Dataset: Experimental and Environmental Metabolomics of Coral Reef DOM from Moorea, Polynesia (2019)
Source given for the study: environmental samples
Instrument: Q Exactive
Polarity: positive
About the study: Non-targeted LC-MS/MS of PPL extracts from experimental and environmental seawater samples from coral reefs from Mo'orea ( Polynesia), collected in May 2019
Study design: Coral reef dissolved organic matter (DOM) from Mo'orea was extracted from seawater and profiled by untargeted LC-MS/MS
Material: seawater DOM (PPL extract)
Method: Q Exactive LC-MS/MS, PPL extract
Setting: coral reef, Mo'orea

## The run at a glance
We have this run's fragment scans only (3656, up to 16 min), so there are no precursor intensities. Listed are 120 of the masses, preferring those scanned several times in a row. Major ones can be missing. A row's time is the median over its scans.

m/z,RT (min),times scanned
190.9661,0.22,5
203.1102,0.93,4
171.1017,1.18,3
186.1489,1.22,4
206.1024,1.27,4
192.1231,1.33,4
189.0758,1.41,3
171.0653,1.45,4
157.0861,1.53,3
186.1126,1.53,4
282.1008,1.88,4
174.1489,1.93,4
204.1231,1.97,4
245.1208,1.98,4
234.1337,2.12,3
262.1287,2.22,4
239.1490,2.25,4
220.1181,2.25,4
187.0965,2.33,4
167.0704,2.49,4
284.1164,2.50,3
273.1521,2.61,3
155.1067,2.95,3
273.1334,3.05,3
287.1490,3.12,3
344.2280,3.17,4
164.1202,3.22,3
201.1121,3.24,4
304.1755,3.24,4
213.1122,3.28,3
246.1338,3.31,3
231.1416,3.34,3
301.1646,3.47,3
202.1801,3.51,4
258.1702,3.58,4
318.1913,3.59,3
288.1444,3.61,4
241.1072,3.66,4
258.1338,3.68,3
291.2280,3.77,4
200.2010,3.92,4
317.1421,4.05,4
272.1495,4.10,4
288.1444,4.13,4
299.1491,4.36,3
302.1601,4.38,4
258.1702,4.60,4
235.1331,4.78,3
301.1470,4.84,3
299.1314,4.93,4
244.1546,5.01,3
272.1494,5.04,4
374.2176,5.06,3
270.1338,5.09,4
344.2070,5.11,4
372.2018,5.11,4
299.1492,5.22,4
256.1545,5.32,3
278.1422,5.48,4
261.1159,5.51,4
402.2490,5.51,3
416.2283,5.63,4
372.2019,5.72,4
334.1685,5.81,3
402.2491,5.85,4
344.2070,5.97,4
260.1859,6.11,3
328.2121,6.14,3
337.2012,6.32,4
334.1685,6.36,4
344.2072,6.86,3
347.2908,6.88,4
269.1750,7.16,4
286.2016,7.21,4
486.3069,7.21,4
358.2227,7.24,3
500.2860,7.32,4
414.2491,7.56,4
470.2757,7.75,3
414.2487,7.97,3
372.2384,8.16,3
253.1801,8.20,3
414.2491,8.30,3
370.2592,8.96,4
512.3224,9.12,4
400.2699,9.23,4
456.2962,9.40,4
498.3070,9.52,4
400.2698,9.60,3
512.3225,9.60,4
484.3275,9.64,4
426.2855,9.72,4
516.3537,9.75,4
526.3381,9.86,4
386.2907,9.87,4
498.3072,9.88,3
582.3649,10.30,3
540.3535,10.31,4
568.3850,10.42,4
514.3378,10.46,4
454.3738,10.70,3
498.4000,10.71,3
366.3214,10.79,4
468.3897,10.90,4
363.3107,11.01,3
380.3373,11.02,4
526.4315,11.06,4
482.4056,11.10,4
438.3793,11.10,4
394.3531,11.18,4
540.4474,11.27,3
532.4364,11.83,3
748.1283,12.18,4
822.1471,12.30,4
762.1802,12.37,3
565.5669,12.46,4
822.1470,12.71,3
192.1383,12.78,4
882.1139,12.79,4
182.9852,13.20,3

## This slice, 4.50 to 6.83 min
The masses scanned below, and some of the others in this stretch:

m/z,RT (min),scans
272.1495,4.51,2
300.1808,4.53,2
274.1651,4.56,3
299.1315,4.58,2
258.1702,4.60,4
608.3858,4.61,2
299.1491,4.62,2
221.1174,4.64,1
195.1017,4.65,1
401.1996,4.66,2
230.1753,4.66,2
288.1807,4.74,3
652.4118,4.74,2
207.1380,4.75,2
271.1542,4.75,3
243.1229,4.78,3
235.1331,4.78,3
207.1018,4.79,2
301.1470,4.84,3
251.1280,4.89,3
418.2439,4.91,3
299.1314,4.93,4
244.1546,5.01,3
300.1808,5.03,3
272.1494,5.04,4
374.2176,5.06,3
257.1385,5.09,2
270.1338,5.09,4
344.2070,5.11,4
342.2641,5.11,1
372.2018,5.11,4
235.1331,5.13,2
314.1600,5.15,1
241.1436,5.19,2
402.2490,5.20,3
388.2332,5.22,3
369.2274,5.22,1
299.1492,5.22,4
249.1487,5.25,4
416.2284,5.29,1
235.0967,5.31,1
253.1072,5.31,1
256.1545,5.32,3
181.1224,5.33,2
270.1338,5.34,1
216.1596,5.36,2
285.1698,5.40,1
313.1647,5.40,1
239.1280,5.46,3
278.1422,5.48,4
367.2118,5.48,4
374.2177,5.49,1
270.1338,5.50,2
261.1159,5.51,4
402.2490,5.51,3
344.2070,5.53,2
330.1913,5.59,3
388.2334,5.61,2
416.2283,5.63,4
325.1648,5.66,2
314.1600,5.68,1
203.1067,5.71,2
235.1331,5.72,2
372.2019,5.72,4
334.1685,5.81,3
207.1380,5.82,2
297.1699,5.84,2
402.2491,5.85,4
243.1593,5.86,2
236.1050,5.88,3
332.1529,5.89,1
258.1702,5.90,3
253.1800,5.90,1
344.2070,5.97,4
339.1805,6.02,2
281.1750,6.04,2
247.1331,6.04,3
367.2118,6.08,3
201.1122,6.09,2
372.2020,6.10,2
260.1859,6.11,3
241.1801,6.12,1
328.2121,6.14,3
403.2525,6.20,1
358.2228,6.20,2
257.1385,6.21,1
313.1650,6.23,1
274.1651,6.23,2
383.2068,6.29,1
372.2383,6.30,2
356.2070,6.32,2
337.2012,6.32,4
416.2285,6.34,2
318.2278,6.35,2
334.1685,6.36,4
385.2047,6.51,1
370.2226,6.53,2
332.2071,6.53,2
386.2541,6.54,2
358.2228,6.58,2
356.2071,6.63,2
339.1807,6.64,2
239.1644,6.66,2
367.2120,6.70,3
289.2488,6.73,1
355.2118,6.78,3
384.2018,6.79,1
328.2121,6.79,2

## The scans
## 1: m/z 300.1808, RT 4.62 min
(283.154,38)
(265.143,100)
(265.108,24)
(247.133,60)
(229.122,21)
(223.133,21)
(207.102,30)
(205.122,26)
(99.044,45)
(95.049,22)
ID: C15H26NO5+; most likely C15H22O5 as [M+NH4]+. No structure assigned. Confidence 0.99.
Annotated peaks: 283.154: C15H23O5+ (loss of NH3); 265.143: C15H21O4+ (loss of H2O + NH3); 247.133: C15H19O3+ (loss of 2 H2O + NH3); 229.122: C15H17O2+; 223.133: C13H19O3+ (loss of C2H7NO2); 207.102: C12H15O3+; 205.122: C13H17O2+; 99.044: C5H7O2+; 95.049: C6H7O+

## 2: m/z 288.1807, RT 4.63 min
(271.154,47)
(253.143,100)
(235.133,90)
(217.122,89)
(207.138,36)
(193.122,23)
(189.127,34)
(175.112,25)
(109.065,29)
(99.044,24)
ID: The ion is C14H26NO5+. Confidence 1.00.
Annotated peaks: 271.154: C14H23O5+ (loss of NH3); 253.143: C14H21O4+ (loss of H2O + NH3); 235.133: C14H19O3+ (loss of 2 H2O + NH3); 217.122: C14H17O2+; 207.138: C13H19O2+; 193.122: C12H17O2+; 189.127: C13H17O+; 175.112: C12H15O+; 109.065: C7H9O+ (loss of C7H17NO4); 99.044: C5H7O2+ (loss of C9H19NO3)

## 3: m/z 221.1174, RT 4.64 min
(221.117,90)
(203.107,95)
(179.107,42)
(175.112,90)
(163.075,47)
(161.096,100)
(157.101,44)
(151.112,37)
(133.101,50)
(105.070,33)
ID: The ion is C13H17O3+. Confidence 1.00.
Annotated peaks: 221.117: precursor; 203.107: C13H15O2+ (loss of H2O); 179.107: C11H15O2+ (loss of C2H2O); 175.112: C12H15O+ (loss of CH2O2); 163.075: C10H11O2+ (loss of C3H6O); 161.096: C11H13O+ (loss of C2H4O2); 157.101: C12H13+ (loss of CH2O2 + H2O); 105.070: C8H9+ (loss of C5H8O3)

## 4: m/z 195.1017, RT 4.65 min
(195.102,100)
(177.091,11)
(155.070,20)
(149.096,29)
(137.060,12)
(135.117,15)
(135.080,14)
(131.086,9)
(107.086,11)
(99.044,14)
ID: The ion is C11H15O3+. May be an in-source fragment. Confidence 1.00.
Annotated peaks: 195.102: precursor; 177.091: C11H13O2+ (loss of H2O); 155.070: C8H11O3+ (loss of C3H4); 137.060: C8H9O2+ (loss of C3H6O); 131.086: C10H11+ (loss of CH2O2 + H2O); 107.086: C8H11+ (loss of C3H4O3); 99.044: C5H7O2+ (loss of C6H8O)

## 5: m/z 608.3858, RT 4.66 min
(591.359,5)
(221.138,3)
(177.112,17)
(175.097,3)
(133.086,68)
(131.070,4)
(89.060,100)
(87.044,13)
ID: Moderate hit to HO-PEG13-OH, OCCOCCOCCOCCOCCOCCOCCOCCOCCOCCOCCOCCOCCO; C26H54O14 as [M+NH4]+. The formula is firmer than the structure.
Annotated peaks: 221.138: C10H21O5+; 177.112: C8H17O4+; 89.060: C4H9O2+; 87.044: C4H7O2+

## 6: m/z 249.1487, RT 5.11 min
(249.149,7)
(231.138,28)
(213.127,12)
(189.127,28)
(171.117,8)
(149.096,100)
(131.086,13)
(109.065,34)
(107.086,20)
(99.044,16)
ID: The ion is C15H21O3+. Confidence 1.00.
Annotated peaks: 249.149: precursor; 231.138: C15H19O2+ (loss of H2O); 213.127: C15H17O+ (loss of 2 H2O); 189.127: C13H17O+ (loss of C2H4O2); 171.117: C13H15+ (loss of C2H6O3); 131.086: C10H11+ (loss of C5H10O3); 109.065: C7H9O+ (loss of C8H12O2); 107.086: C8H11+ (loss of C7H10O3); 99.044: C5H7O2+ (loss of C10H14O)

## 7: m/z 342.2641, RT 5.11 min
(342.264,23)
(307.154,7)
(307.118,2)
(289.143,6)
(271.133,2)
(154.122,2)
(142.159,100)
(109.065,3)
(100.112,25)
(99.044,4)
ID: The ion is C19H36NO4+. Confidence 0.94.
Annotated peaks: 342.264: precursor; 142.159: C9H20N+; 100.112: C6H14N+; 99.044: C5H7O2+

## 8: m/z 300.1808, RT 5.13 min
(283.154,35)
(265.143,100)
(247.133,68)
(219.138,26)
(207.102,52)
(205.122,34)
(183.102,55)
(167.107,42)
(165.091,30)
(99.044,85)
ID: C15H26NO5+; most likely C15H22O5 as [M+NH4]+. No structure assigned. Confidence 0.99.
Annotated peaks: 283.154: C15H23O5+ (loss of NH3); 265.143: C15H21O4+ (loss of H2O + NH3); 247.133: C15H19O3+ (loss of 2 H2O + NH3); 219.138: C14H19O2+; 207.102: C12H15O3+; 205.122: C13H17O2+; 183.102: C10H15O3+ (loss of C5H11NO2); 99.044: C5H7O2+

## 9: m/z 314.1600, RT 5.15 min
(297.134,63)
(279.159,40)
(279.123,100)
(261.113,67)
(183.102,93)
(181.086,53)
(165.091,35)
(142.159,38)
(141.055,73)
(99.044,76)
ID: The ion is C15H24NO6+. Confidence 1.00.
Annotated peaks: 297.134: C15H21O6+ (loss of NH3); 279.123: C15H19O5+ (loss of H2O + NH3); 261.113: C15H17O4+ (loss of 2 H2O + NH3); 183.102: C10H15O3+ (loss of C5H9NO3); 181.086: C10H13O3+ (loss of C5H11NO3); 141.055: C7H9O3+ (loss of C8H15NO3); 99.044: C5H7O2+

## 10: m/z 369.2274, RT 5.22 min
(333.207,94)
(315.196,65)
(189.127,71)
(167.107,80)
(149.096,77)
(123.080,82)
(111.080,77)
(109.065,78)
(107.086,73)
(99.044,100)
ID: The ion is C20H33O6+. Confidence 0.97.
Annotated peaks: 333.207: C20H29O4+ (loss of 2 H2O); 315.196: C20H27O3+ (loss of 3 H2O); 189.127: C13H17O+ (loss of C7H16O5); 111.080: C7H11O+; 109.065: C7H9O+; 107.086: C8H11+; 99.044: C5H7O2+

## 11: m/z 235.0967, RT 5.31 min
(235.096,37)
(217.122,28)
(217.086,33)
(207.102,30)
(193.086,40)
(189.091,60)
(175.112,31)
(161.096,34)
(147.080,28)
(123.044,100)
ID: The ion is C13H15O4+. Confidence 1.00.
Annotated peaks: 235.096: precursor; 217.086: C13H13O3+ (loss of H2O); 207.102: C12H15O3+ (loss of CO); 193.086: C11H13O3+ (loss of C2H2O); 189.091: C12H13O2+ (loss of CH2O2); 161.096: C11H13O+ (loss of C2H2O3); 147.080: C10H11O+ (loss of C3H4O3); 123.044: C7H7O2+ (loss of C6H8O2)

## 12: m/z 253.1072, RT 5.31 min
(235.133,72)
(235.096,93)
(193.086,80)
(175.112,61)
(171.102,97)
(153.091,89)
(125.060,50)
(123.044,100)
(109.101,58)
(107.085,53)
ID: The ion is C13H17O5+. Confidence 1.00.
Annotated peaks: 235.096: C13H15O4+ (loss of H2O); 193.086: C11H13O3+ (loss of C2H4O2); 175.112: C12H15O+ (loss of CH2O4); 171.102: C9H15O3+ (loss of C4H2O2); 123.044: C7H7O2+ (loss of C6H10O3); 109.101: C8H13+ (loss of C5H4O5); 107.085: C8H11+ (loss of C5H6O5)

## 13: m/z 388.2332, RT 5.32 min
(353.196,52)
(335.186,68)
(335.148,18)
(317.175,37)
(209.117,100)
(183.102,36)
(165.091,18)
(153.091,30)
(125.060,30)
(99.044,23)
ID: C19H34NO7+; most likely C19H30O7 as [M+NH4]+. No structure assigned. Confidence 0.99.
Annotated peaks: 353.196: C19H29O6+ (loss of H2O + NH3); 335.186: C19H27O5+ (loss of 2 H2O + NH3); 317.175: C19H25O4+; 209.117: C12H17O3+ (loss of C7H17NO4); 183.102: C10H15O3+; 99.044: C5H7O2+

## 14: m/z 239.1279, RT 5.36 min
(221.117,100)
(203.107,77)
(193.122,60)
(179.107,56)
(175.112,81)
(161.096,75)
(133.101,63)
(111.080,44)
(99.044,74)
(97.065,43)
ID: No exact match. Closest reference: artemisinin, CC1CCC2C(C)C(=O)OC3OC4(C)CCC1C32OO4 ([M+H-H2O]+ 265.1434), shifted by -26.0157 (-C2H2). That gives C13H19O4+. The formula is firmer than the structure.
Annotated peaks: 221.117: C13H17O3+ (loss of H2O); 203.107: C13H15O2+ (loss of 2 H2O); 193.122: C12H17O2+ (loss of CH2O2); 179.107: C11H15O2+ (loss of C2H4O2); 175.112: C12H15O+ (loss of CH2O2 + H2O); 161.096: C11H13O+ (loss of C2H6O3); 99.044: C5H7O2+ (loss of C8H12O2); 97.065: C6H9O+ (loss of C7H10O3)

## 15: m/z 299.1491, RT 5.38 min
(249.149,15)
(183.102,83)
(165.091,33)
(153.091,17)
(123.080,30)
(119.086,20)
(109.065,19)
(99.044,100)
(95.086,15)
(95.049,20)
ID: C15H23O6+; most likely C15H22O6 as [M+H]+. No structure assigned. Confidence 0.93.
Annotated peaks: 183.102: C10H15O3+ (loss of C5H8O3); 119.086: C9H11+ (loss of C6H12O6); 109.065: C7H9O+ (loss of C8H14O5); 99.044: C5H7O2+; 95.086: C7H11+; 95.049: C6H7O+

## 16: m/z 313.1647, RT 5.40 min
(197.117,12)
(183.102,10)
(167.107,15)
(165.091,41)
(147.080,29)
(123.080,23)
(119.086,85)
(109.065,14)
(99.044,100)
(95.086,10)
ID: C16H25O6+; most likely C16H24O6 as [M+H]+. No structure assigned. Confidence 0.87.
Annotated peaks: 197.117: C11H17O3+ (loss of C5H8O3); 183.102: C10H15O3+ (loss of C6H10O3); 147.080: C10H11O+ (loss of C6H14O5); 119.086: C9H11+ (loss of C7H14O6); 109.065: C7H9O+; 99.044: C5H7O2+; 95.086: C7H11+

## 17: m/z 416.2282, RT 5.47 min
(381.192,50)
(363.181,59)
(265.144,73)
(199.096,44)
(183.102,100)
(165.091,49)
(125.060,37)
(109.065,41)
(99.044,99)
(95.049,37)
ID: C20H34NO8+; most likely C20H30O8 as [M+NH4]+. No structure assigned. Confidence 0.97.
Annotated peaks: 363.181: C20H27O6+ (loss of 2 H2O + NH3); 265.144: C15H21O4+ (loss of C5H13NO4); 199.096: C10H15O4+; 183.102: C10H15O3+; 109.065: C7H9O+; 99.044: C5H7O2+; 95.049: C6H7O+

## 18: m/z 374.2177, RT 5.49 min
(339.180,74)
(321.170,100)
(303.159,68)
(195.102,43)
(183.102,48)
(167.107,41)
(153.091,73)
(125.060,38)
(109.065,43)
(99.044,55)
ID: The ion is C18H32NO7+. Confidence 1.00.
Annotated peaks: 339.180: C18H27O6+ (loss of H2O + NH3); 321.170: C18H25O5+ (loss of 2 H2O + NH3); 303.159: C18H23O4+; 195.102: C11H15O3+ (loss of C7H17NO4); 183.102: C10H15O3+ (loss of C8H17NO4); 109.065: C7H9O+; 99.044: C5H7O2+

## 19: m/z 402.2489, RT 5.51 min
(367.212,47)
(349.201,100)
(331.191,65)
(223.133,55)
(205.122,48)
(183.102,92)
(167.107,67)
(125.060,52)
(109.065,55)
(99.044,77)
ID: C20H36NO7+; most likely C20H32O7 as [M+NH4]+. No structure assigned. Confidence 0.90.
Annotated peaks: 367.212: C20H31O6+ (loss of H2O + NH3); 349.201: C20H29O5+ (loss of 2 H2O + NH3); 331.191: C20H27O4+; 223.133: C13H19O3+ (loss of C7H17NO4); 205.122: C13H17O2+; 183.102: C10H15O3+; 109.065: C7H9O+; 99.044: C5H7O2+

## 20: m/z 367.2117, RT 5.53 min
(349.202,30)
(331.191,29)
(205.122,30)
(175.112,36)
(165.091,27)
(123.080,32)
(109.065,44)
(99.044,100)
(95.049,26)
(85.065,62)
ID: The ion is C20H31O6+. Confidence 0.97.
Annotated peaks: 349.202: C20H29O5+ (loss of H2O); 331.191: C20H27O4+ (loss of 2 H2O); 205.122: C13H17O2+ (loss of C7H14O4); 175.112: C12H15O+ (loss of C8H16O5); 109.065: C7H9O+; 99.044: C5H7O2+; 95.049: C6H7O+; 85.065: C5H9O+

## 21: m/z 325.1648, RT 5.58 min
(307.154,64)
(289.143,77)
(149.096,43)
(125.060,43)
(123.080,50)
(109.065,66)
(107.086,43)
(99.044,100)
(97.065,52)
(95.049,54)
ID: The ion is C17H25O6+. Confidence 1.00.
Annotated peaks: 307.154: C17H23O5+ (loss of H2O); 289.143: C17H21O4+ (loss of 2 H2O); 109.065: C7H9O+; 107.086: C8H11+; 99.044: C5H7O2+; 97.065: C6H9O+; 95.049: C6H7O+

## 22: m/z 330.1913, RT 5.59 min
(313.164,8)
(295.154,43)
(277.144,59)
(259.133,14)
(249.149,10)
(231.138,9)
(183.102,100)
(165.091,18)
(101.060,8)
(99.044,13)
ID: C16H28NO6+; most likely C16H24O6 as [M+NH4]+. No structure assigned. Confidence 1.00.
Annotated peaks: 313.164: C16H25O6+ (loss of NH3); 295.154: C16H23O5+ (loss of H2O + NH3); 277.144: C16H21O4+ (loss of 2 H2O + NH3); 259.133: C16H19O3+; 249.149: C15H21O3+; 231.138: C15H19O2+; 183.102: C10H15O3+ (loss of C6H13NO3); 101.060: C5H9O2+; 99.044: C5H7O2+

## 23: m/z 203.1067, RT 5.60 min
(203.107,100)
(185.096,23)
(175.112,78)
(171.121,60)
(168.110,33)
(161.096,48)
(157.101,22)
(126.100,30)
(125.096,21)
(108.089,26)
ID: The ion is C13H15O2+. Confidence 0.99.
Annotated peaks: 203.107: precursor; 185.096: C13H13O+ (loss of H2O); 175.112: C12H15O+ (loss of CO); 161.096: C11H13O+ (loss of C2H2O); 157.101: C12H13+ (loss of CH2O2)

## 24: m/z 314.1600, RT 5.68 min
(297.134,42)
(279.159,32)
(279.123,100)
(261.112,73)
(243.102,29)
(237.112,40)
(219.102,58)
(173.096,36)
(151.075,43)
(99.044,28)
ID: C15H24NO6+; most likely C15H20O6 as [M+NH4]+. No structure assigned. Confidence 1.00.
Annotated peaks: 297.134: C15H21O6+ (loss of NH3); 279.123: C15H19O5+ (loss of H2O + NH3); 261.112: C15H17O4+ (loss of 2 H2O + NH3); 243.102: C15H15O3+; 237.112: C13H17O4+ (loss of C2H7NO2); 219.102: C13H15O3+; 173.096: C12H13O+; 151.075: C9H11O2+ (loss of C6H13NO4); 99.044: C5H7O2+

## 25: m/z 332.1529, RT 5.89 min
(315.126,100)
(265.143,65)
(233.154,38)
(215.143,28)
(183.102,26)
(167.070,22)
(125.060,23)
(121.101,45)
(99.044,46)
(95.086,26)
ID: Tentative composition C15H26NO5S+. Confidence 0.88.
Annotated peaks: 315.126: C15H23O5S+ (loss of NH3); 265.143: C15H21O4+; 233.154: C15H21O2+; 183.102: C10H15O3+ (loss of C5H11NO2S); 167.070: C9H11O3+ (loss of C6H15NO2S); 99.044: C5H7O2+; 95.086: C7H11+

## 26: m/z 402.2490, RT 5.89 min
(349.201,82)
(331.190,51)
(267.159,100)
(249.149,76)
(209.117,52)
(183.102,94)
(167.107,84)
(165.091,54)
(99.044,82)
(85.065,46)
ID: C20H36NO7+; most likely C20H32O7 as [M+NH4]+. No structure assigned. Confidence 0.85.
Annotated peaks: 349.201: C20H29O5+ (loss of 2 H2O + NH3); 331.190: C20H27O4+; 267.159: C15H23O4+ (loss of C5H13NO3); 209.117: C12H17O3+ (loss of C8H19NO4); 183.102: C10H15O3+; 99.044: C5H7O2+; 85.065: C5H9O+

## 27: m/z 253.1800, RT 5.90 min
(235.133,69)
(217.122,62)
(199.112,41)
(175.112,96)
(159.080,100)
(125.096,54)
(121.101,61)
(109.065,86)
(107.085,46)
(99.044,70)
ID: C15H25O3+; most likely C15H24O3 as [M+H]+. No structure assigned. Confidence 0.89.
Annotated peaks: 175.112: C12H15O+; 109.065: C7H9O+ (loss of C8H16O2); 107.085: C8H11+ (loss of C7H14O3); 99.044: C5H7O2+ (loss of C10H18O)

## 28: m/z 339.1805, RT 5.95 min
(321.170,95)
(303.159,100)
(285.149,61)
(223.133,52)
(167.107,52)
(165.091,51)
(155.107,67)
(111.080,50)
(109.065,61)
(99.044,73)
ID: The ion is C18H27O6+. Confidence 0.97.
Annotated peaks: 321.170: C18H25O5+ (loss of H2O); 303.159: C18H23O4+ (loss of 2 H2O); 285.149: C18H21O3+ (loss of 3 H2O); 223.133: C13H19O3+ (loss of C5H8O3); 155.107: C9H15O2+ (loss of C9H12O4); 111.080: C7H11O+; 109.065: C7H9O+; 99.044: C5H7O2+

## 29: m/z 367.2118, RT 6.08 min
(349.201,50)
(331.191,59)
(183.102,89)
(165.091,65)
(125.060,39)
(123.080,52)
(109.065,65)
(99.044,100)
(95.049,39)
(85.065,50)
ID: The ion is C20H31O6+. Confidence 0.97.
Annotated peaks: 349.201: C20H29O5+ (loss of H2O); 331.191: C20H27O4+ (loss of 2 H2O); 183.102: C10H15O3+ (loss of C10H16O3); 109.065: C7H9O+; 99.044: C5H7O2+; 95.049: C6H7O+; 85.065: C5H9O+

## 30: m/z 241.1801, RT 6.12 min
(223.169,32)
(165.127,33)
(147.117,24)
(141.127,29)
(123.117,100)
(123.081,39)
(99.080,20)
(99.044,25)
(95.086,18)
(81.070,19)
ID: C14H25O3+; most likely C14H24O3 as [M+H]+. No structure assigned. Confidence 0.75.
Annotated peaks: 223.169: C14H23O2+ (loss of H2O); 165.127: C11H17O+ (loss of C3H8O2); 147.117: C11H15+; 141.127: C9H17O+ (loss of C5H8O2); 123.117: C9H15+ (loss of C5H10O3); 99.080: C6H11O+ (loss of C8H14O2); 99.044: C5H7O2+ (loss of C9H18O); 95.086: C7H11+ (loss of C7H14O3); 81.070: C6H9+ (loss of C8H16O3)

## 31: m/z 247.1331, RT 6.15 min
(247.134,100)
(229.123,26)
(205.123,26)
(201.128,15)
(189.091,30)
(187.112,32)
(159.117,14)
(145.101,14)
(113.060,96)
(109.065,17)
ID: The ion is C15H19O3+. Confidence 1.00.
Annotated peaks: 247.134: precursor; 229.123: C15H17O2+ (loss of H2O); 205.123: C13H17O2+ (loss of C2H2O); 201.128: C14H17O+ (loss of CH2O2); 189.091: C12H13O2+ (loss of C3H6O); 187.112: C13H15O+ (loss of C2H4O2); 159.117: C12H15+ (loss of C3H4O3); 113.060: C6H9O2+ (loss of C9H10O); 109.065: C7H9O+ (loss of C8H10O2)

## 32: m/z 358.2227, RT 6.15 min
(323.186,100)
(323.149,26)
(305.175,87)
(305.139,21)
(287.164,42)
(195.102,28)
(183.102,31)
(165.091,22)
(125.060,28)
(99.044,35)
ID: C18H32NO6+; most likely C18H28O6 as [M+NH4]+. No structure assigned. Confidence 0.97.
Annotated peaks: 323.186: C18H27O5+ (loss of H2O + NH3); 305.175: C18H25O4+ (loss of 2 H2O + NH3); 287.164: C18H23O3+; 195.102: C11H15O3+ (loss of C7H17NO3); 183.102: C10H15O3+ (loss of C8H17NO3); 99.044: C5H7O2+

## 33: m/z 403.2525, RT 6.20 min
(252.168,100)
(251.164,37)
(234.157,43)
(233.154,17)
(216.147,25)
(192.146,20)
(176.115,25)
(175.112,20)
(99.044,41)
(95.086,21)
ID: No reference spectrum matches. No confident formula. Fragments with one fitting formula: 99.044 C5H7O2+, 95.086 C7H11+.

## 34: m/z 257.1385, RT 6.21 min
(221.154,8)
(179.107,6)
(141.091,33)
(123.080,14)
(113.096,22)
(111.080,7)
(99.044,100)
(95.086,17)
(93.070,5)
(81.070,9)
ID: The ion is C13H21O5+. Confidence 0.98.
Annotated peaks: 179.107: C11H15O2+ (loss of C2H6O3); 141.091: C8H13O2+ (loss of C5H8O3); 113.096: C7H13O+ (loss of C6H8O4); 111.080: C7H11O+ (loss of C6H10O4); 99.044: C5H7O2+ (loss of C8H14O3); 95.086: C7H11+ (loss of C6H10O5); 93.070: C7H9+ (loss of C6H12O5); 81.070: C6H9+ (loss of C7H12O5)

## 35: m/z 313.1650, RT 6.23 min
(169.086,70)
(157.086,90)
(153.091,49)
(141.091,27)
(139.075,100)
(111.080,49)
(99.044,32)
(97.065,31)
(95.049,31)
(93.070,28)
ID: The ion is C16H25O6+. Confidence 1.00.
Annotated peaks: 169.086: C9H13O3+ (loss of C7H12O3); 157.086: C8H13O3+ (loss of C8H12O3); 141.091: C8H13O2+ (loss of C8H12O4); 111.080: C7H11O+; 99.044: C5H7O2+; 97.065: C6H9O+; 95.049: C6H7O+; 93.070: C7H9+

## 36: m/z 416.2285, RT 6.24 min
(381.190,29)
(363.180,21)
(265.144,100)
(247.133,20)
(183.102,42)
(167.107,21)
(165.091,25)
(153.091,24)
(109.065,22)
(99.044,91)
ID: C20H34NO8+; most likely C20H30O8 as [M+NH4]+. No structure assigned. Confidence 0.96.
Annotated peaks: 381.190: C20H29O7+ (loss of H2O + NH3); 363.180: C20H27O6+ (loss of 2 H2O + NH3); 265.144: C15H21O4+ (loss of C5H13NO4); 183.102: C10H15O3+; 109.065: C7H9O+; 99.044: C5H7O2+

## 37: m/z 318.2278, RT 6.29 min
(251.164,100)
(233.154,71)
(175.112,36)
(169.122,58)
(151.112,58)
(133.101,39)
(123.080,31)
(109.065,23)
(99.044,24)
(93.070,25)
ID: C16H32NO5+; most likely C16H28O5 as [M+NH4]+. No structure assigned. Confidence 0.91.
Annotated peaks: 251.164: C15H23O3+; 233.154: C15H21O2+; 169.122: C10H17O2+ (loss of C6H15NO3); 109.065: C7H9O+; 99.044: C5H7O2+; 93.070: C7H9+

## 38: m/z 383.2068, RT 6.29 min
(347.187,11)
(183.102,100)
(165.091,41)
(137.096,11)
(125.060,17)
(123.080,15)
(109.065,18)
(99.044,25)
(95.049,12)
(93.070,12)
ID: Tentative composition C20H31O7+. Confidence 0.79.
Annotated peaks: 183.102: C10H15O3+; 109.065: C7H9O+; 99.044: C5H7O2+; 95.049: C6H7O+; 93.070: C7H9+

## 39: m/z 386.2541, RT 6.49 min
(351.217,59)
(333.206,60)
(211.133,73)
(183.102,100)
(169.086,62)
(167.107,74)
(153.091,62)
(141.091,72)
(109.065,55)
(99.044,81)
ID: C20H36NO6+; most likely C20H32O6 as [M+NH4]+. No structure assigned. Confidence 0.98.
Annotated peaks: 351.217: C20H31O5+ (loss of H2O + NH3); 333.206: C20H29O4+ (loss of 2 H2O + NH3); 211.133: C12H19O3+ (loss of C8H17NO3); 183.102: C10H15O3+; 169.086: C9H13O3+; 141.091: C8H13O2+; 109.065: C7H9O+; 99.044: C5H7O2+

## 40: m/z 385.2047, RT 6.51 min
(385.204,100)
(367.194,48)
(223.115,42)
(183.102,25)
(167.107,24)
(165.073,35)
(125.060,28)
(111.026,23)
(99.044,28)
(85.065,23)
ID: Precursor ion composition C20H33O5S+; no structure assigned.
Annotated peaks: 385.204: precursor; 367.194: C20H31O4S+ (loss of H2O); 223.115: C13H19OS+ (loss of C7H14O4); 183.102: C10H15O3+; 165.073: C10H13S+; 111.026: C6H7S+; 99.044: C5H7O2+; 85.065: C5H9O+

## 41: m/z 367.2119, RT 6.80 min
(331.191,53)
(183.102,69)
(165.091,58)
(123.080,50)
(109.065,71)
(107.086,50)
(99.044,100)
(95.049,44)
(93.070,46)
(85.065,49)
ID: The ion is C20H31O6+. This scan alone may not settle the call. Confidence 0.96.
Annotated peaks: 331.191: C20H27O4+ (loss of 2 H2O); 183.102: C10H15O3+ (loss of C10H16O3); 109.065: C7H9O+; 107.086: C8H11+; 99.044: C5H7O2+; 95.049: C6H7O+; 93.070: C7H9+; 85.065: C5H9O+

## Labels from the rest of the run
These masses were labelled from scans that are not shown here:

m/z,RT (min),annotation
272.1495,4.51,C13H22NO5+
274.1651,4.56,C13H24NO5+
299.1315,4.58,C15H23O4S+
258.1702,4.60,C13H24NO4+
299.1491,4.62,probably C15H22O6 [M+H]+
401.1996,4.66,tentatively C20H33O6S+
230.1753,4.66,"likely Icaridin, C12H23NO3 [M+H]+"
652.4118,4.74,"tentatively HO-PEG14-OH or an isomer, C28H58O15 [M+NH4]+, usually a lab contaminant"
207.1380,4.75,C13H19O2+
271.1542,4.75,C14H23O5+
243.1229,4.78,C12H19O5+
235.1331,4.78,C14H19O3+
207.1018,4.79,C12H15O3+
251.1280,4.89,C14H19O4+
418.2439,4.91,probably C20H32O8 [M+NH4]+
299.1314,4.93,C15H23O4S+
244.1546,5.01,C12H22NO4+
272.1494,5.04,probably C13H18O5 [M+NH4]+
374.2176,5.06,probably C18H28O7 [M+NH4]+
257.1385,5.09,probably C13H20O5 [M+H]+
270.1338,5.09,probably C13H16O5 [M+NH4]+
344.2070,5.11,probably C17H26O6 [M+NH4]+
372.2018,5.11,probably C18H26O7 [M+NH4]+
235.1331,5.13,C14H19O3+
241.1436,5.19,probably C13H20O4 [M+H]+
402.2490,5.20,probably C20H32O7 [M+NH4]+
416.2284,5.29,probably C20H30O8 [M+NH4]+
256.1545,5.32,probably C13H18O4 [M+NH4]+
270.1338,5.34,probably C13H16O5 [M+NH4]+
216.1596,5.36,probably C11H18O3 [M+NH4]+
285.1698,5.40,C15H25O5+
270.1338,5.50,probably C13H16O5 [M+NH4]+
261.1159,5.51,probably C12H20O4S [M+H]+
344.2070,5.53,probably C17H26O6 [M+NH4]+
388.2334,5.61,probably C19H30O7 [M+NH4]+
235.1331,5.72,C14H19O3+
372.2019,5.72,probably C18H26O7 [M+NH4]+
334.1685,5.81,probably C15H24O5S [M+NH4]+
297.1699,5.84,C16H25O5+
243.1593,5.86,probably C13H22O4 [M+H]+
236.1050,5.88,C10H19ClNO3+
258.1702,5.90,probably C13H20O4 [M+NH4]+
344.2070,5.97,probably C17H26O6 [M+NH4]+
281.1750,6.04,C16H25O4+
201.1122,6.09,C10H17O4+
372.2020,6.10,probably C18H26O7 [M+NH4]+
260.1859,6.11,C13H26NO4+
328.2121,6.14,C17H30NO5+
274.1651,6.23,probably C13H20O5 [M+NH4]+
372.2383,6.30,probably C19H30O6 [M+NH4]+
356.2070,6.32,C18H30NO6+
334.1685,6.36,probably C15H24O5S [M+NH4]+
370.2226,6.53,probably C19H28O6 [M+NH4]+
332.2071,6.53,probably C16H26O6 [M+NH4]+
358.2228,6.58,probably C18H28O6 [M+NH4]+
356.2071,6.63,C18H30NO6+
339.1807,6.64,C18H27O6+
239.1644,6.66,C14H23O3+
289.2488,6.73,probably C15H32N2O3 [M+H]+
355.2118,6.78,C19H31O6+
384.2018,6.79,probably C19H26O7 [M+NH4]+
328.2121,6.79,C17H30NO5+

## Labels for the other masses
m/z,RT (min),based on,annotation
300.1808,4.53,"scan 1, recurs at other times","probably C15H22O5 [M+NH4]+ (perhaps background, or a peak's tail)"
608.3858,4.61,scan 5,"tentatively HO-PEG13-OH or an isomer, C26H54O14 [M+NH4]+, usually a lab contaminant"
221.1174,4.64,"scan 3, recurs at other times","C13H17O3+ (perhaps background, or a peak's tail)"
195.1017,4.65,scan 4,C11H15O3+
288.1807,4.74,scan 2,C14H26NO5+
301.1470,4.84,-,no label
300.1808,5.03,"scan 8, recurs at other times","probably C15H22O5 [M+NH4]+ (perhaps background, or a peak's tail)"
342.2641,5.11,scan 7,C19H36NO4+
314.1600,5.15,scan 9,C15H24NO6+
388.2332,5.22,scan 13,probably C19H30O7 [M+NH4]+
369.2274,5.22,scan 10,C20H33O6+
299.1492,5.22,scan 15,probably C15H22O6 [M+H]+
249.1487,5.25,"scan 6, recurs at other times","C15H21O3+ (perhaps background, or a peak's tail)"
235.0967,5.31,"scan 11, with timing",probably [M+H-H2O]+ of the molecule that gives 270.1338 (C13H16O5)
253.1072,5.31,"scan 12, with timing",probably [M+H]+ of the molecule that gives 270.1338 (C13H16O5)
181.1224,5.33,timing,probably [M+H-H2O]+ of the molecule that gives 216.1596 (C11H18O3)
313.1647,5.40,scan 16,probably C16H24O6 [M+H]+
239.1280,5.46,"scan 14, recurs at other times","C13H19O4+ (perhaps background, or a peak's tail)"
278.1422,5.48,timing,probably [M+NH4]+ of the molecule that gives 261.1159 (C12H20O4S)
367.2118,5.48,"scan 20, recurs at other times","C20H31O6+ (perhaps background, or a peak's tail)"
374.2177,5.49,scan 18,C18H32NO7+
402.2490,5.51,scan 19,probably C20H32O7 [M+NH4]+
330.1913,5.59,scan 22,probably C16H24O6 [M+NH4]+
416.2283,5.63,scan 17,probably C20H30O8 [M+NH4]+
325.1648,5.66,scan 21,C17H25O6+
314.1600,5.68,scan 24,probably C15H20O6 [M+NH4]+
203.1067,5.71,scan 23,C13H15O2+
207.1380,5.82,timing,probably [M+H-2H2O]+ of the molecule that gives 243.1593 (C13H22O4)
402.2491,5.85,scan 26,probably C20H32O7 [M+NH4]+
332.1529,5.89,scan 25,tentatively C15H26NO5S+
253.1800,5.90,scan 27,probably C15H24O3 [M+H]+
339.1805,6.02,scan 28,C18H27O6+
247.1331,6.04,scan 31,C15H19O3+
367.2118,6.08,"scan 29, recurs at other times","C20H31O6+ (perhaps background, or a peak's tail)"
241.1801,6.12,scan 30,probably C14H24O3 [M+H]+
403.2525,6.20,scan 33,no label
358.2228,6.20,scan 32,probably C18H28O6 [M+NH4]+
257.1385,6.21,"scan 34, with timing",probably [M+H]+ of the molecule that gives 274.1651 (C13H20O5)
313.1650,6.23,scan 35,C16H25O6+
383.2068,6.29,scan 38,tentatively C20H31O7+
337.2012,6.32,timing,probably [M+H-H2O]+ of the molecule that gives 372.2383 (C19H30O6)
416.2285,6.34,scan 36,probably C20H30O8 [M+NH4]+
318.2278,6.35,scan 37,probably C16H28O5 [M+NH4]+
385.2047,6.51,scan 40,C20H33O5S+
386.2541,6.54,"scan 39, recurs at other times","probably C20H32O6 [M+NH4]+ (perhaps background, or a peak's tail)"
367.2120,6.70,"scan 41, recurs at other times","probably C20H31O6+ (perhaps background, or a peak's tail)"

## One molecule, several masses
- At 5.34 min, 3 masses probably come from one molecule, C13H16O5: 270.1338 [M+NH4]+, 253.1072 [M+H]+ and 235.0967 [M+H-H2O]+.
- At 5.36 min, 2 masses probably come from one molecule, C11H18O3: 216.1596 [M+NH4]+ and 181.1224 [M+H-H2O]+.
- At 5.51 min, 2 masses probably come from one molecule, C12H20O4S: 261.1159 [M+H]+ and 278.1422 [M+NH4]+.
- At 5.86 min, 2 masses probably come from one molecule, C13H22O4: 243.1593 [M+H]+ and 207.1380 [M+H-2H2O]+.
- At 6.23 min, 2 masses probably come from one molecule, C13H20O5: 274.1651 [M+NH4]+ and 257.1385 [M+H]+.
- At 6.30 min, 2 masses probably come from one molecule, C19H30O6: 372.2383 [M+NH4]+ and 337.2012 [M+H-H2O]+.